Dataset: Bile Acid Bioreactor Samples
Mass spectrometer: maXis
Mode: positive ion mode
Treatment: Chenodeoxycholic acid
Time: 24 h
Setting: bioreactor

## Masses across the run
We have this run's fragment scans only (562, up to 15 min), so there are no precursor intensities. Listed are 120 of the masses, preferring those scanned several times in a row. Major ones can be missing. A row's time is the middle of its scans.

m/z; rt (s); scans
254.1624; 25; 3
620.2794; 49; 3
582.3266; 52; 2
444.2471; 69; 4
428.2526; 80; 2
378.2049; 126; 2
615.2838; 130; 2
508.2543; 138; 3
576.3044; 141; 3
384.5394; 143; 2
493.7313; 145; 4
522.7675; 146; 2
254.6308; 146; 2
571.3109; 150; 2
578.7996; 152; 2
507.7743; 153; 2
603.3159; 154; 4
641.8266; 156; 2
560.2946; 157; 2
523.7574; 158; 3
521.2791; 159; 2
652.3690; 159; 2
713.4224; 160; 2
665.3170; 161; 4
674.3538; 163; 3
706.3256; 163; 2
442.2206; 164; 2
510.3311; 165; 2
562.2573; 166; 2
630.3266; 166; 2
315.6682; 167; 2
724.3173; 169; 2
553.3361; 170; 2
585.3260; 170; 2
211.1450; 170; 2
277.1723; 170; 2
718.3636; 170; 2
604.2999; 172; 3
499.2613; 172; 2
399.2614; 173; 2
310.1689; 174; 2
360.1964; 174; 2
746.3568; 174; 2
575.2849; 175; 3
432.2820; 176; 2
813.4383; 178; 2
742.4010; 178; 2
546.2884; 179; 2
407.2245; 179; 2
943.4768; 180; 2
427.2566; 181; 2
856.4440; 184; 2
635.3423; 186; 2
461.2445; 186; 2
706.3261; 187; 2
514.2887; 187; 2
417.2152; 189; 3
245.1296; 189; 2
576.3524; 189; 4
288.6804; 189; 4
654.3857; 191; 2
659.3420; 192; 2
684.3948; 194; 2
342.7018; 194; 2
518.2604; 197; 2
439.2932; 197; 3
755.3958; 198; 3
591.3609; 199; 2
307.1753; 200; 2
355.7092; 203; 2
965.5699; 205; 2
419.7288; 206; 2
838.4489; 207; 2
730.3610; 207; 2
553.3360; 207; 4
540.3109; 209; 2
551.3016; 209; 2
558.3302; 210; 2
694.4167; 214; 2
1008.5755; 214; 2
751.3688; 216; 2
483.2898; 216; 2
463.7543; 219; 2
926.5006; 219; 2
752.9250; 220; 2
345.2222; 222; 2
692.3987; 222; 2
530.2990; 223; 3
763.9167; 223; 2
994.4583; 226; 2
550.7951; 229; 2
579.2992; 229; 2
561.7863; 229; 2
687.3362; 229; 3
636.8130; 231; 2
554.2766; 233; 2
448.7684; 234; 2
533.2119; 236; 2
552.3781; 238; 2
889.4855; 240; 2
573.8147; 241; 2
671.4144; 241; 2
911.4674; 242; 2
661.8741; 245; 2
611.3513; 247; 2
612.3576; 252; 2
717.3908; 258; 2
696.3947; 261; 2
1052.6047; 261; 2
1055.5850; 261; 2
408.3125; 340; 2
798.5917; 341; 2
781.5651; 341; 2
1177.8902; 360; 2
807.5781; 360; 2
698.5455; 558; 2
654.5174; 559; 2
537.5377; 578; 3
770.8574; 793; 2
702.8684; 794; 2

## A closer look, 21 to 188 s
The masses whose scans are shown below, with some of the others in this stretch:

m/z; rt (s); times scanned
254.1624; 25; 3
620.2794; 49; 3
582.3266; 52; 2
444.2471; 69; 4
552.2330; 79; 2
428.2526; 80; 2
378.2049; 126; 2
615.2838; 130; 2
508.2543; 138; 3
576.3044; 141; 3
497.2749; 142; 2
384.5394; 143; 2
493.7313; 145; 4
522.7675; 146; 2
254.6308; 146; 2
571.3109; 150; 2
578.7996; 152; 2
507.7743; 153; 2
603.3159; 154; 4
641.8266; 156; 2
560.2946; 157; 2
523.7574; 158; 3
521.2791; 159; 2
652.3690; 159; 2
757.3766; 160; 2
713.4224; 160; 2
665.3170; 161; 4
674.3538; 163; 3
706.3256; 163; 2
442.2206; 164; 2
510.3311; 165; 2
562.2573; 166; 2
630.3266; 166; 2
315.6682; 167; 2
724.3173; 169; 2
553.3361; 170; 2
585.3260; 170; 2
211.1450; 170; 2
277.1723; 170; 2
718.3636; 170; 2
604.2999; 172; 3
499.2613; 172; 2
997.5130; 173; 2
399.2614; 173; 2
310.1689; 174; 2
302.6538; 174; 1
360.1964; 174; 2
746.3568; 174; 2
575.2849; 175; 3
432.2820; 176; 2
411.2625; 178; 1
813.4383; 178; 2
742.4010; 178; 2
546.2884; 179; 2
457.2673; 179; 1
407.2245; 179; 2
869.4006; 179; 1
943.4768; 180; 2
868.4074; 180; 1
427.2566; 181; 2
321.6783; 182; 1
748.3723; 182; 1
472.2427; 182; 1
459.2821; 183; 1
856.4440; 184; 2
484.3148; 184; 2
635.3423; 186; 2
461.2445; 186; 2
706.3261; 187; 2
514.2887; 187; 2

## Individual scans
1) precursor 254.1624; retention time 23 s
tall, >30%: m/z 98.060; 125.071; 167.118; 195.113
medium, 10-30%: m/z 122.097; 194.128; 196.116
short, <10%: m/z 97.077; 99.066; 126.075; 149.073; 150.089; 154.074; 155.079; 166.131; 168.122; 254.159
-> [M+H]+ of C11H19N5O2; a weak lead is Verpacamide A, NC(N)=NCCCC1NC(=O)C2CCCN2C1=O or something close to it.
Peak assignments:
  254.159 C11H20N5O2+ precursor
  195.113 C10H15N2O2+ loss of CH5N3
  194.128 C10H16N3O+ loss of CH4N2O
  167.118 C9H15N2O+ loss of C2H5N3O
  125.071 C6H9N2O+
  122.097 C8H12N+
  98.060 C5H8NO+

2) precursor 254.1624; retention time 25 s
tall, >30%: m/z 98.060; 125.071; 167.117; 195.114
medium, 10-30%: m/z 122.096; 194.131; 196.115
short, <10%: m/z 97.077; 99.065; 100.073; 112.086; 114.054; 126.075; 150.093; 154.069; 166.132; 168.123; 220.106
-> [M+H]+ of C11H19N5O2; a weak lead is Verpacamide A, NC(N)=NCCCC1NC(=O)C2CCCN2C1=O or something close to it. Likely class: Carboxylic acids and derivatives.
Peak assignments:
  195.114 C10H15N2O2+ loss of CH5N3
  167.117 C9H15N2O+ loss of C2H5N3O
  166.132 C9H16N3+ loss of C2H4N2O2
  125.071 C6H9N2O+
  122.096 C8H12N+
  98.060 C5H8NO+
  97.077 C5H9N2+

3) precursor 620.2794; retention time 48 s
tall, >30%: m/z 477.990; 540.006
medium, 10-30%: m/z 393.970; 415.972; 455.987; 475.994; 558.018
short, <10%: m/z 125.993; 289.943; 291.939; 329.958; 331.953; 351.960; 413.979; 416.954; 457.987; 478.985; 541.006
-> Composition C25H42N5O13+; not identified further. This scan alone may not settle the call. Some main peaks are unassigned, so the spectrum may be mixed.

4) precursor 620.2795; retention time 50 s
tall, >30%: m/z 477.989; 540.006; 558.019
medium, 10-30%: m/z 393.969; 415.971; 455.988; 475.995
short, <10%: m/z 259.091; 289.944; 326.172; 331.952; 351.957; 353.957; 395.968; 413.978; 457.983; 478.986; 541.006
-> Ion formula probably C25H42N5O13+. This scan alone may not settle the call. Some main peaks are unassigned, so the spectrum may be mixed.

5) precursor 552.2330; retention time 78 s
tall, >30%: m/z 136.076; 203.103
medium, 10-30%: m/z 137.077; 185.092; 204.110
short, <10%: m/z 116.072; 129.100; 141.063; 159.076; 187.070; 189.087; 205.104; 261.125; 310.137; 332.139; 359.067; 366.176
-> [M+H]+ of C24H33N5O10; a weak lead is CC(NC(=O)C(N)CC(=O)O)C(=O)NC(Cc1ccc(O)cc1)C(=O)N1CCCC1C(=O)NC(CO)C(=O)O or something close to it.
Peak assignments:
  332.139 C8H22N5O9+
  204.110 C6H14N5O3+
  203.103 C8H15N2O4+
  187.070 C7H11N2O4+
  185.092 C8H13N2O3+
  136.076 C8H10NO+

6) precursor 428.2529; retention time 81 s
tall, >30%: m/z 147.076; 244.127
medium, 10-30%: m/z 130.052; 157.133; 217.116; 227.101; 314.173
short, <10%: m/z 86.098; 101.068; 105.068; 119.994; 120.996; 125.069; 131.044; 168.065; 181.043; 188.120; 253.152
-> C19H34N5O6+; most likely C19H33N5O6 as [M+H]+. No structure assigned. This scan alone may not settle the call.
Possible structures for C19H33N5O6 [M+H]+ (probability):
  0.11 CCC(C)C(NC(=O)C(C)N)C(=O)N1CCCC1C(=O)NC(CCC(N)=O)C(=O)O (in silico)
  0.07 CC(C)CC(NC(=O)C(C)N)C(=O)N1CCCC1C(=O)NC(CCC(N)=O)C(=O)O (in silico)
  0.82 something else
Peak assignments:
  227.101 C10H15N2O4+
  168.065 C8H10NO3+
  157.133 C8H17N2O+
  147.076 C5H11N2O3+
  119.994 C2H2NO5+
  105.068 C8H9+
  86.098 C5H12N+

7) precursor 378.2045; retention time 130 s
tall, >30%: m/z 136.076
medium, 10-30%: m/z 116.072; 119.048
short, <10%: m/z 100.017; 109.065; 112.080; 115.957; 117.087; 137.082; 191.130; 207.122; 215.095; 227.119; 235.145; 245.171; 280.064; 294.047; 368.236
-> [M+H]+ of C19H27N3O5; probably Tyr-Val-Pro, CC(C)C(NC(=O)C(N)Cc1ccc(O)cc1)C(=O)N1CCCC1C(=O)O or a near isomer.
Peak assignments:
  235.145 C13H19N2O2+
  136.076 C8H10NO+
  119.048 C8H7O+
  116.072 C5H10NO2+

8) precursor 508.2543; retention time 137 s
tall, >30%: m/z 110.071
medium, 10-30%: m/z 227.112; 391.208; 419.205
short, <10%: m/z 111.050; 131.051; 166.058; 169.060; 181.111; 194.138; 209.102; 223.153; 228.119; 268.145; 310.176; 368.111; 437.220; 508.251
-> C22H34N7O7+; most likely C22H33N7O7 as [M+H]+. No structure assigned.
Peak assignments:
  508.251 C22H34N7O7+ precursor
  419.205 C19H27N6O5+ loss of C3H7NO2
  391.208 C18H27N6O4+
  268.145 C16H18N3O+
  169.060 C7H9N2O3+
  131.051 C9H7O+
  110.071 C5H8N3+

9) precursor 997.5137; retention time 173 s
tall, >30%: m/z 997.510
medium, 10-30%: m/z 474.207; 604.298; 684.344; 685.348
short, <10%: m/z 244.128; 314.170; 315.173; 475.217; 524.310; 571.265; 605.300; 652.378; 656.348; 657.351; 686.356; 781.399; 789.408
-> Ion formula probably C46H69N12O13+.

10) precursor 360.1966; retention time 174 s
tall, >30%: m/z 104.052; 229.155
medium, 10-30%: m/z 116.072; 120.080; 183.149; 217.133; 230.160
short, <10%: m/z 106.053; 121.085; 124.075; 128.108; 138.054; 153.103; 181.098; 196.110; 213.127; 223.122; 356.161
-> Ion formula probably C21H27FNO3+. This scan alone may not settle the call. Some main peaks are unassigned, so the spectrum may be mixed.

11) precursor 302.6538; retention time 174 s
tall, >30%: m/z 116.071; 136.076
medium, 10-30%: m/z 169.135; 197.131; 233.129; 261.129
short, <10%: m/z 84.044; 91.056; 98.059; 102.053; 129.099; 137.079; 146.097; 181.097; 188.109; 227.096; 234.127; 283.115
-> By mass alone: 102.053 C4H8NO2+.

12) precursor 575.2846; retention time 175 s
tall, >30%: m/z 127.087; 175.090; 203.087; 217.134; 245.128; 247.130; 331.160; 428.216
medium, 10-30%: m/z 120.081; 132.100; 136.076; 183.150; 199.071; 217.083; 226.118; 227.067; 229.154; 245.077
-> C27H39N6O8+; most likely C27H38N6O8 as [M+H]+. No structure assigned.
Possible structures for C27H38N6O8 [M+H]+ (probability):
  0.14 CC(NC(=O)CNC(=O)C1CCCN1C(=O)C1CCCN1C(=O)C(N)Cc1ccccc1)C(=O)NC(CO)C(=O)O (in silico)
  0.07 NC(=O)CCC(NC(=O)C1CCCN1C(=O)C1CCCN1C(=O)C(N)Cc1ccccc1)C(=O)NC(CO)C(=O)O
  0.79 something else
Peak assignments:
  245.128 C14H17N2O2+
  229.154 C11H21N2O3+
  226.118 C10H16N3O3+
  217.134 C13H17N2O+
  183.150 C10H19N2O+
  136.076 C8H10NO+
  127.087 C6H11N2O+
  120.081 C8H10N+

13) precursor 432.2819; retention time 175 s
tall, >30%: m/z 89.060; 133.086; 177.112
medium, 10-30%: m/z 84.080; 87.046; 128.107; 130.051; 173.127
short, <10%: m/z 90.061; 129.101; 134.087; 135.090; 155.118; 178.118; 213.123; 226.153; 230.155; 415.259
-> Ion formula probably C18H42NO10+. This scan alone may not settle the call.
Peak assignments:
  230.155 C15H20NO+
  177.112 C8H17O4+
  133.086 C6H13O3+
  130.051 C5H8NO3+
  128.107 C7H14NO+
  89.060 C4H9O2+
  84.080 C5H10N+

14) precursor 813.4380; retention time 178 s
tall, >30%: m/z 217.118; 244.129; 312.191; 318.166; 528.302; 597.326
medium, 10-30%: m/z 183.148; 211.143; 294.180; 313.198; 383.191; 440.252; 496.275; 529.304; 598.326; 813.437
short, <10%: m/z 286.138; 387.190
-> C36H61N8O13+; most likely C36H60N8O13 as [M+H]+. No structure assigned.
Peak assignments:
  813.437 C36H61N8O13+ precursor
  183.148 C10H19N2O+

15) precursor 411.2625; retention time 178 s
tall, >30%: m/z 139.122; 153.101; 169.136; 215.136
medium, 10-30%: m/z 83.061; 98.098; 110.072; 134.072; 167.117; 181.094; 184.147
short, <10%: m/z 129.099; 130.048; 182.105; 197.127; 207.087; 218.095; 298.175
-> Ion formula probably C20H35N4O5+. This scan alone may not settle the call.
Peak assignments:
  298.175 C14H24N3O4+
  218.095 C16H12N+
  215.136 C10H19N2O3+
  207.087 C9H11N4O2+
  197.127 C10H17N2O2+
  167.117 C9H15N2O+
  153.101 C8H13N2O+
  139.122 C8H15N2+
  134.072 C7H8N3+
  98.098 C6H12N+
  83.061 C4H7N2+

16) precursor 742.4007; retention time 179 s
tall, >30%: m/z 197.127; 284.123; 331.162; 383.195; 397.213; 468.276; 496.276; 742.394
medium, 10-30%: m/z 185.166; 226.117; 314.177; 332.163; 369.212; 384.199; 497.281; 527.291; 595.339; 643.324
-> [M+H]+ of C33H55N7O12; a weak lead is CCC(C)C(NC(=O)C(CCC(=O)O)NC(=O)CNC(=O)C1CCCN1C(=O)C(N)C(C)C)C(=O)NC(C(=O)NC(CCC(=O)O)C(=O)O)C(C)C or something close to it.
Possible structures for C33H55N7O12 [M+H]+ (probability):
  0.29 CCC(C)C(NC(=O)C(CCC(=O)O)NC(=O)CNC(=O)C1CCCN1C(=O)C(N)C(C)C)C(=O)NC(C(=O)NC(CCC(=O)O)C(=O)O)C(C)C
  0.71 something else
Peak assignments:
  742.394 C33H56N7O12+ precursor
  197.127 C10H17N2O2+
  185.166 C10H21N2O+

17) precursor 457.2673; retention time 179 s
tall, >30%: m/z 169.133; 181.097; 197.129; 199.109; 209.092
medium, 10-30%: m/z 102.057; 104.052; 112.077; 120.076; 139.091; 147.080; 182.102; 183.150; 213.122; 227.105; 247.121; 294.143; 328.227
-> C21H37N4O7+; most likely C21H36N4O7 as [M+H]+. No structure assigned. This scan alone may not settle the call.
Peak assignments:
  294.143 C14H20N3O4+
  227.105 C15H15O2+
  209.092 C10H13N2O3+
  199.109 C9H15N2O3+
  197.129 C10H17N2O2+
  183.150 C10H19N2O+
  181.097 C9H13N2O2+
  169.133 C9H17N2O+
  147.080 C10H11O+
  120.076 C3H10N3O2+
  112.077 C6H10NO+

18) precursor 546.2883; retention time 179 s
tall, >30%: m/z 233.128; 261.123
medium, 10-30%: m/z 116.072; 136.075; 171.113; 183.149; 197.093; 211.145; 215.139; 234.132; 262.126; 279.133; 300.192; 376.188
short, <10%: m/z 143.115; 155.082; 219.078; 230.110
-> [M+H]+ of C27H39N5O7; a weak lead is CC(N)C(=O)NC(C(=O)N1CCCC1C(=O)NC(Cc1ccc(O)cc1)C(=O)N1CCCC1C(=O)O)C(C)C or something close to it. Likely class: Polypeptides. This scan alone may not settle the call.
Peak assignments:
  279.133 C14H19N2O4+
  261.123 C14H17N2O3+
  233.128 C13H17N2O2+
  215.139 C10H19N2O3+
  211.145 C11H19N2O2+
  197.093 C9H13N2O3+
  183.149 C10H19N2O+
  171.113 C8H15N2O2+
  155.082 C7H11N2O2+
  136.075 C8H10NO+
  116.072 C5H10NO2+

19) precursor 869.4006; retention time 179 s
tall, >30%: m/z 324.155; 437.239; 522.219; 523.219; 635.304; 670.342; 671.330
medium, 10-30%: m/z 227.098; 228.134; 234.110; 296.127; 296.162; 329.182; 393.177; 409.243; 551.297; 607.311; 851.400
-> Ion formula probably C37H58N9O15+. The selected precursor is its M+1 isotope peak.

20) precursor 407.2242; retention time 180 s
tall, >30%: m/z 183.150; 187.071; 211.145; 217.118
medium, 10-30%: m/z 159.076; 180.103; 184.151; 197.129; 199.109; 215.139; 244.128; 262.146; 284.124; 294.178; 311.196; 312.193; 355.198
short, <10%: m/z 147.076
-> Ion formula probably C18H32N4NaO5+. Another ion of the same compound would help confirm this.
Peak assignments:
  312.193 C15H26N3O4+ loss of C3H6NNaO
  262.146 C15H20NO3+
  183.150 C10H19N2O+
  180.103 C10H14NO2+
  147.076 C5H11N2O3+

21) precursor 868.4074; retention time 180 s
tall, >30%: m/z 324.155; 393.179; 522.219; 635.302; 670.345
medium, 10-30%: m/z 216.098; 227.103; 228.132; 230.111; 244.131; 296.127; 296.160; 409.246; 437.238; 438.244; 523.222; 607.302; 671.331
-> Ion formula probably C37H58N9O15+.

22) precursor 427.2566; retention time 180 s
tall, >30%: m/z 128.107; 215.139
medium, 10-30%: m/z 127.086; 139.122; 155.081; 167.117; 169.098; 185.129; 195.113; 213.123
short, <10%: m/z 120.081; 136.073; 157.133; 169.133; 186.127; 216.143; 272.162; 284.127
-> C20H35N4O6+; most likely C20H34N4O6 as [M+H]+. No structure assigned. This scan alone may not settle the call.
Peak assignments:
  215.139 C10H19N2O3+
  213.123 C10H17N2O3+
  195.113 C10H15N2O2+
  186.127 C13H16N+
  185.129 C9H17N2O2+
  169.133 C9H17N2O+
  169.098 C8H13N2O2+
  167.117 C9H15N2O+
  157.133 C8H17N2O+
  155.081 C7H11N2O2+
  139.122 C8H15N2+
  128.107 C7H14NO+
  127.086 C6H11N2O+
  120.081 C8H10N+

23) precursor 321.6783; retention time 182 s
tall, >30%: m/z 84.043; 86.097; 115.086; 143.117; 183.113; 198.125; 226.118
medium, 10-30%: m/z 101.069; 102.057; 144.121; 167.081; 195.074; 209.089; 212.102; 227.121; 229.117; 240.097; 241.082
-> By mass alone: 115.086 C5H11N2O+, 102.057 C4H8NO2+, 101.069 C4H9N2O+, 86.097 C5H12N+. Commonly read as 86.097 (leucine or isoleucine immonium), though other structures fit.

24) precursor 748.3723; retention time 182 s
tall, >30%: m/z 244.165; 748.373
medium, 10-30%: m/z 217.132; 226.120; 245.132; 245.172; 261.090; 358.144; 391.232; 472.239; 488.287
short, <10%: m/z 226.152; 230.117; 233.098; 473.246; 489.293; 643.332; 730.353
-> [M+H]+ of C35H53N7O9S; a weak lead is CSCCC(NC(=O)C(N)CCC(=O)O)C(=O)N1CCCC1C(=O)NC(Cc1ccccc1)C(=O)N1CCCC1C(=O)NC(CCCCN)C(=O)O or something close to it. This scan alone may not settle the call.
Peak assignments:
  748.373 C35H54N7O9S+ precursor
  730.353 C35H52N7O8S+ loss of H2O
  244.165 C11H22N3O3+

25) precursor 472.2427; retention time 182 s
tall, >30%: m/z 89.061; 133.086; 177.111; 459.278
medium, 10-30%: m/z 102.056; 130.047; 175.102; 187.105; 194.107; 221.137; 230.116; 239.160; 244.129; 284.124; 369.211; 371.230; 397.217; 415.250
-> By mass alone: 102.056 C4H8NO2+, 89.061 C4H9O2+. Commonly read as 89.061 (polyethylene glycol unit), though other structures fit.

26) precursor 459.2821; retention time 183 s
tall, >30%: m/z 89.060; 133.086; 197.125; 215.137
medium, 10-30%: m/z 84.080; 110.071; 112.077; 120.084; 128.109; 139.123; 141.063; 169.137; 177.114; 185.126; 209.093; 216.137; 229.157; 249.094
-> By mass alone: 128.109 C7H14NO+, 89.060 C4H9O2+, 84.080 C5H10N+. Commonly read as 89.060 (polyethylene glycol unit), though other structures fit.

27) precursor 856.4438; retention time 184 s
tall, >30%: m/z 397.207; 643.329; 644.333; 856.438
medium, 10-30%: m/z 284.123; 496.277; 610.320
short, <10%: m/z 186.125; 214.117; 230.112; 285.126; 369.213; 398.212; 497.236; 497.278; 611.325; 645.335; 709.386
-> C37H62N9O14+; most likely C37H61N9O14 as [M+H]+. No structure assigned.
Possible structures for C37H61N9O14 [M+H]+ (probability):
  0.07 CCC(C)C(NC(=O)C(CCC(=O)O)NC(=O)CNC(=O)C1CCCN1C(=O)C(NC(=O)C(N)CC(N)=O)C(C)C)C(=O)NC(C(=O)NC(CCC(=O)O)C(=O)O)C(C)C (in silico)
  0.04 CC(C)CC(NC(=O)C(CCC(=O)O)NC(=O)CNC(=O)C1CCCN1C(=O)C(NC(=O)C(N)CC(N)=O)C(C)C)C(=O)NC(C(=O)NC(CCC(=O)O)C(=O)O)C(C)C (in silico)
  0.89 something else

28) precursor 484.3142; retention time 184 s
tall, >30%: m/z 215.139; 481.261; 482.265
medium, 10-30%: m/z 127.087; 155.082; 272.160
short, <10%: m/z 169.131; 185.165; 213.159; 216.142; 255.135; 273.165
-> C23H42N5O6+; most likely C23H41N5O6 as [M+H]+. No structure assigned. Some main peaks are unassigned, so the spectrum may be mixed.

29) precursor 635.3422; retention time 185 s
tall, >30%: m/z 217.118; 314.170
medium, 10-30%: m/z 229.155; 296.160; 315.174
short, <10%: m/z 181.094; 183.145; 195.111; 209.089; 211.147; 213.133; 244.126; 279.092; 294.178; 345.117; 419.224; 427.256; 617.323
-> C30H47N6O9+; most likely C30H46N6O9 as [M+H]+. No structure assigned.
Possible structures for C30H46N6O9 [M+H]+ (probability):
  0.13 CC(C)CC(NC(=O)C1CCCN1C(=O)C1CCC(=O)N1)C(=O)N1CCCC1C(=O)N1CCCC1C(=O)NC(C(=O)O)C(C)O (in silico)
  0.03 CCC(C)C(NC(=O)C1CCCN1C(=O)C1CCC(=O)N1)C(=O)N1CCCC1C(=O)N1CCCC1C(=O)NC(C(=O)O)C(C)O (in silico)
  0.84 something else
Peak assignments:
  296.160 C14H22N3O4+
  244.126 C5H18N5O6+
  229.155 C11H21N2O3+
  211.147 C16H19+

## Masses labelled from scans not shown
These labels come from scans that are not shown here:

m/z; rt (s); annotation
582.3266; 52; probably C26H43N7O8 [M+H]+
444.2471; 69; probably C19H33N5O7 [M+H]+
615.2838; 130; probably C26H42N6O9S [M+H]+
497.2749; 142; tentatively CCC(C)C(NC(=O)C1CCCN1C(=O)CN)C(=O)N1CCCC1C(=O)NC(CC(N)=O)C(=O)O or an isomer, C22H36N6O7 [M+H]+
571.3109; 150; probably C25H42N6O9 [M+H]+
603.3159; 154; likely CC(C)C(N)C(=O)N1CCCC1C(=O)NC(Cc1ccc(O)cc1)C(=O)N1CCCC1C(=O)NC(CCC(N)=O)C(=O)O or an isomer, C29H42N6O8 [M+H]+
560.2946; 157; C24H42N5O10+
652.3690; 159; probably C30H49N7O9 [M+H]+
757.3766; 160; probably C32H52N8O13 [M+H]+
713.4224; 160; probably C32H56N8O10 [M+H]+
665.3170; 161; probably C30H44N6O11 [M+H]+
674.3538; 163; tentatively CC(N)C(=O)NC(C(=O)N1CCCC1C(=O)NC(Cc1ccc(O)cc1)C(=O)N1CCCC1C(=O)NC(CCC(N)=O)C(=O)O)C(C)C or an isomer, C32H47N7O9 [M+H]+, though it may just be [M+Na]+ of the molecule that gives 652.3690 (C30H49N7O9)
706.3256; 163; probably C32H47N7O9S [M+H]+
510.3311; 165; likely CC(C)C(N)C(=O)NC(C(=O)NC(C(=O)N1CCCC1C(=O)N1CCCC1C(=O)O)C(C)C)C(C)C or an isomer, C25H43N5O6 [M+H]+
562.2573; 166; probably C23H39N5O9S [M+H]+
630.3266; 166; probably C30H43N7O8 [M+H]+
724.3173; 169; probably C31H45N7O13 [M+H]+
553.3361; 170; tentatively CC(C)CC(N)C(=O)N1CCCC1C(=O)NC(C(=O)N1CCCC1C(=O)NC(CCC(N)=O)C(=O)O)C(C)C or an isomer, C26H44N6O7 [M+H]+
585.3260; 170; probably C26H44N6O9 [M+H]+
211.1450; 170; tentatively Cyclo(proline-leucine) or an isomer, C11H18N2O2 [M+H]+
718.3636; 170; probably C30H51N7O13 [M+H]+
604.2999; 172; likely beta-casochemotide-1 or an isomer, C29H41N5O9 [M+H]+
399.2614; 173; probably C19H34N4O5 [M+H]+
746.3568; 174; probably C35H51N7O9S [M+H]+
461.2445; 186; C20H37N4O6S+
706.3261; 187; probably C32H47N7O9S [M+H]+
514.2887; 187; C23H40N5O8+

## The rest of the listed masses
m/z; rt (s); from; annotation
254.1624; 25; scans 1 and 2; tentatively Verpacamide A or an isomer, C11H19N5O2 [M+H]+
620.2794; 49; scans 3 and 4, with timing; probably C25H42N5O13+ (the spectrum may be mixed), though it may just be [M+K]+ of the molecule that gives 582.3266 (C26H43N7O8)
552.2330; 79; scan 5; tentatively CC(NC(=O)C(N)CC(=O)O)C(=O)NC(Cc1ccc(O)cc1)C(=O)N1CCCC1C(=O)NC(CO)C(=O)O or an isomer, C24H33N5O10 [M+H]+
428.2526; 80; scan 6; probably C19H33N5O6 [M+H]+
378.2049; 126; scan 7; likely Tyr-Val-Pro or an isomer, C19H27N3O5 [M+H]+
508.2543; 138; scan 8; probably C22H33N7O7 [M+H]+
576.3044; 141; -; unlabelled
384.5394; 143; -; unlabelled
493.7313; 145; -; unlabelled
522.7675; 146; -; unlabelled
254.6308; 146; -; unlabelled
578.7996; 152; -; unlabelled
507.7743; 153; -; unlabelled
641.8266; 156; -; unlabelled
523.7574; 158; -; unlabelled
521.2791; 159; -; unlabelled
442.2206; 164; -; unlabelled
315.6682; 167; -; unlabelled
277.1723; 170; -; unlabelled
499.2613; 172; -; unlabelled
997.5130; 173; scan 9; tentatively C46H69N12O13+
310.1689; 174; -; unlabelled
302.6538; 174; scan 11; unlabelled
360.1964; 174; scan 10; tentatively C21H27FNO3+ (the spectrum may be mixed)
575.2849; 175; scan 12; probably C27H38N6O8 [M+H]+
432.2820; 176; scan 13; tentatively C18H42NO10+
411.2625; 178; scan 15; tentatively C20H35N4O5+
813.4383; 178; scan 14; probably C36H60N8O13 [M+H]+
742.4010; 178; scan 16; tentatively CCC(C)C(NC(=O)C(CCC(=O)O)NC(=O)CNC(=O)C1CCCN1C(=O)C(N)C(C)C)C(=O)NC(C(=O)NC(CCC(=O)O)C(=O)O)C(C)C or an isomer, C33H55N7O12 [M+H]+
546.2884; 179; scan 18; tentatively CC(N)C(=O)NC(C(=O)N1CCCC1C(=O)NC(Cc1ccc(O)cc1)C(=O)N1CCCC1C(=O)O)C(C)C or an isomer, C27H39N5O7 [M+H]+
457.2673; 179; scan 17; probably C21H36N4O7 [M+H]+
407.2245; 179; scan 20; tentatively C18H32N4NaO5+
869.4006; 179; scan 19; perhaps an isotope peak of C37H58N9O15+
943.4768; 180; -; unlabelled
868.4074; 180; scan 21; tentatively C37H58N9O15+
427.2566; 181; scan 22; probably C20H34N4O6 [M+H]+
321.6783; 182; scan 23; unlabelled
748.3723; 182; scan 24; tentatively CSCCC(NC(=O)C(N)CCC(=O)O)C(=O)N1CCCC1C(=O)NC(Cc1ccccc1)C(=O)N1CCCC1C(=O)NC(CCCCN)C(=O)O or an isomer, C35H53N7O9S [M+H]+
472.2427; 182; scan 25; unlabelled
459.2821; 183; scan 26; unlabelled
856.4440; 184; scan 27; probably C37H61N9O14 [M+H]+
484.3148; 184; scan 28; probably C23H41N5O6 [M+H]+ (the spectrum may be mixed)
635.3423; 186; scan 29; probably C30H46N6O9 [M+H]+